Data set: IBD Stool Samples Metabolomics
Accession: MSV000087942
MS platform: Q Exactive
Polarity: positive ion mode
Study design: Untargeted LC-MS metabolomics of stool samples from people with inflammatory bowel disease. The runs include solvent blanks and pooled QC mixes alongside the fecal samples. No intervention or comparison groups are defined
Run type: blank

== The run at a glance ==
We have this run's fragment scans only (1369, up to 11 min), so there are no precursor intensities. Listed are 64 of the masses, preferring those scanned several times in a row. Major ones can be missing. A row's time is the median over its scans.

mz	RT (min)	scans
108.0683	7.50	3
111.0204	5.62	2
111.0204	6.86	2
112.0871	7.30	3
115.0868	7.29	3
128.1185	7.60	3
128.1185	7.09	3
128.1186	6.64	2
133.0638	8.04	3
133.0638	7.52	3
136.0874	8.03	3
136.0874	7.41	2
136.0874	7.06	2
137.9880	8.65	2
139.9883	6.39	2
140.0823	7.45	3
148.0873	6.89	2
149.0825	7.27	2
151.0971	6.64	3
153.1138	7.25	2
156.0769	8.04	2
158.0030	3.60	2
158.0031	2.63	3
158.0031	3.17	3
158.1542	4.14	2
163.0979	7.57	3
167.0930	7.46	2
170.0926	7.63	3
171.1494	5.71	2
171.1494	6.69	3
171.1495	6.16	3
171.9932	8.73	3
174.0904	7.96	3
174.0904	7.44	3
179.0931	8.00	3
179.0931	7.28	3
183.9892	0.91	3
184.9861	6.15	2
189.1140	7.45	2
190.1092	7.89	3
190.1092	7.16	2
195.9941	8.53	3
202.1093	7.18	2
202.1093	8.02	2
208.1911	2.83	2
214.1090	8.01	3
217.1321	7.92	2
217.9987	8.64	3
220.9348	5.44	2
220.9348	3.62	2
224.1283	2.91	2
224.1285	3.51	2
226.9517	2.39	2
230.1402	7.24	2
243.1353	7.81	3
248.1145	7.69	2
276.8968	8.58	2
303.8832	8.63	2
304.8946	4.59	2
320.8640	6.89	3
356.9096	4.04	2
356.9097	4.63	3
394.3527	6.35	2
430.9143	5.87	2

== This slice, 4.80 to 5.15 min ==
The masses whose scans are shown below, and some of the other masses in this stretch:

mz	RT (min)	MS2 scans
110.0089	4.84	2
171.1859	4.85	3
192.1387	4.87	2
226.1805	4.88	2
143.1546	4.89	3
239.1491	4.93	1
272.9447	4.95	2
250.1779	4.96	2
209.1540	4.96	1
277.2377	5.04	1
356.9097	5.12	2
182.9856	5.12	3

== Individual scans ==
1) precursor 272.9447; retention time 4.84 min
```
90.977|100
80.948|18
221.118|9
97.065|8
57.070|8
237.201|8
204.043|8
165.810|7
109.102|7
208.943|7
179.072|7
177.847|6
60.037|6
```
Reads as inorganic or metal-containing ion. Estimated probability 0.80.

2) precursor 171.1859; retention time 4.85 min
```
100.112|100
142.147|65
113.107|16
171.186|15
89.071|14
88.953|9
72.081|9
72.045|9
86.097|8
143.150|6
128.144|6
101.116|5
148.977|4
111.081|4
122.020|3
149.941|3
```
Ion C10H23N2+, likely [M+H]+ of C10H22N2; structure open. Estimated probability 0.88.
Ranked candidates for C10H22N2 [M+H]+:
- N,N,N',N'-tetraethylethene-1,2-diamine, CCN(C=CN(CC)CC)CC: 17%
- none of these: 83%
Annotated peaks:
- m/z 72.081 C4H10N+ (C6H13N lost)
- m/z 86.097 C5H12N+ (C5H11N lost)
- m/z 100.112 C6H14N+ (C4H9N lost)
- m/z 113.107 C6H13N2+ (C4H10 lost)
- m/z 128.144 C8H18N+ (C2H5N lost)
- m/z 171.186 precursor

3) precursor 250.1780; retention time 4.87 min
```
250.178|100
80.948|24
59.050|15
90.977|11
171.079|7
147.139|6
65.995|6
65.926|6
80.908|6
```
Ion formula C13H25NNaO2+; adduct and structure open. Another ion of the same compound would help confirm this.

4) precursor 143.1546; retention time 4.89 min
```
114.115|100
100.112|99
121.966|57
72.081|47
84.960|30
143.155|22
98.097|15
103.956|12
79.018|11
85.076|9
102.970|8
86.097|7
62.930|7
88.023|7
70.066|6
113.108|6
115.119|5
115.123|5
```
Ion C8H19N2+, likely [M+H]+ of C8H18N2; structure open. Estimated probability 0.80.
Annotated peaks:
- m/z 70.066 C4H8N+ (C4H11N lost)
- m/z 72.081 C4H10N+ (C4H9N lost)
- m/z 85.076 C4H9N2+ (C4H10 lost)
- m/z 86.097 C5H12N+ (C3H7N lost)
- m/z 98.097 C6H12N+ (C2H7N lost)
- m/z 100.112 C6H14N+ (C2H5N lost)
- m/z 113.108 C6H13N2+ (C2H6 lost)
- m/z 115.123 C6H15N2+ (C2H4 lost)
- m/z 143.155 precursor

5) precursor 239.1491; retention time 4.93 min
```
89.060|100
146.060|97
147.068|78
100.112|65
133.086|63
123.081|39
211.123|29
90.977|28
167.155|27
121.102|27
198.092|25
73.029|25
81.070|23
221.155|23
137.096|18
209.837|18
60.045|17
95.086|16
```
[M+H]+ of C10H22O6; a weak lead is pentaethylene glycol, OCCOCCOCCOCCOCCO or something close to it.

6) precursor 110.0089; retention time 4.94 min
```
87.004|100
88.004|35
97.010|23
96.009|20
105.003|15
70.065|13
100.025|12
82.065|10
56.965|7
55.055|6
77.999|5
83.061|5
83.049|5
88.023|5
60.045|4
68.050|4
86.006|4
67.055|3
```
Probably not a sample metabolite as such: magnesium adduct ion, MgC3H4NO2+. Estimated probability 0.94.

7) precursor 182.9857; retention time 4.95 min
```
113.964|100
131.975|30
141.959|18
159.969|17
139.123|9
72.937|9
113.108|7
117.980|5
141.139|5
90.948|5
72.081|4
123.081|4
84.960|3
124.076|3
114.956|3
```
Reads as inorganic or metal-containing ion. Estimated probability 0.80.

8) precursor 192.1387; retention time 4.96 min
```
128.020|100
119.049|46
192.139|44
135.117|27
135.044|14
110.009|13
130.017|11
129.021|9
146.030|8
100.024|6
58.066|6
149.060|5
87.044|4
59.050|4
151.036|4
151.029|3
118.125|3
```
Ion formula probably C12H18NO+. Some main peaks are unassigned, so the spectrum may be mixed.

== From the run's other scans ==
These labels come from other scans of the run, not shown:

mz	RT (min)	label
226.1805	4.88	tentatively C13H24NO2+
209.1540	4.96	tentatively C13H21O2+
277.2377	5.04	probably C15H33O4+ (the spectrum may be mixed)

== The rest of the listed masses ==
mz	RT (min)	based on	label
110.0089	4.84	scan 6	probably a magnesium adduct ion
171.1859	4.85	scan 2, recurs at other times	probably C10H22N2 [M+H]+ (perhaps background, or a peak's tail)
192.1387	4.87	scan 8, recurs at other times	tentatively C12H18NO+ (the spectrum may be mixed) (perhaps background, or a peak's tail)
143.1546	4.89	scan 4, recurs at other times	probably C8H18N2 [M+H]+ (perhaps background, or a peak's tail)
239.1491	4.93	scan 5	tentatively pentaethylene glycol or an isomer, C10H22O6 [M+H]+, usually a lab contaminant
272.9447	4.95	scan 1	probably an inorganic or metal-containing ion
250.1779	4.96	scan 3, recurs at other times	probably C13H25NNaO2+ (perhaps background, or a peak's tail)
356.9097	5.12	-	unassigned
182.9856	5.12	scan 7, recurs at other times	probably an inorganic or metal-containing ion (perhaps background, or a peak's tail)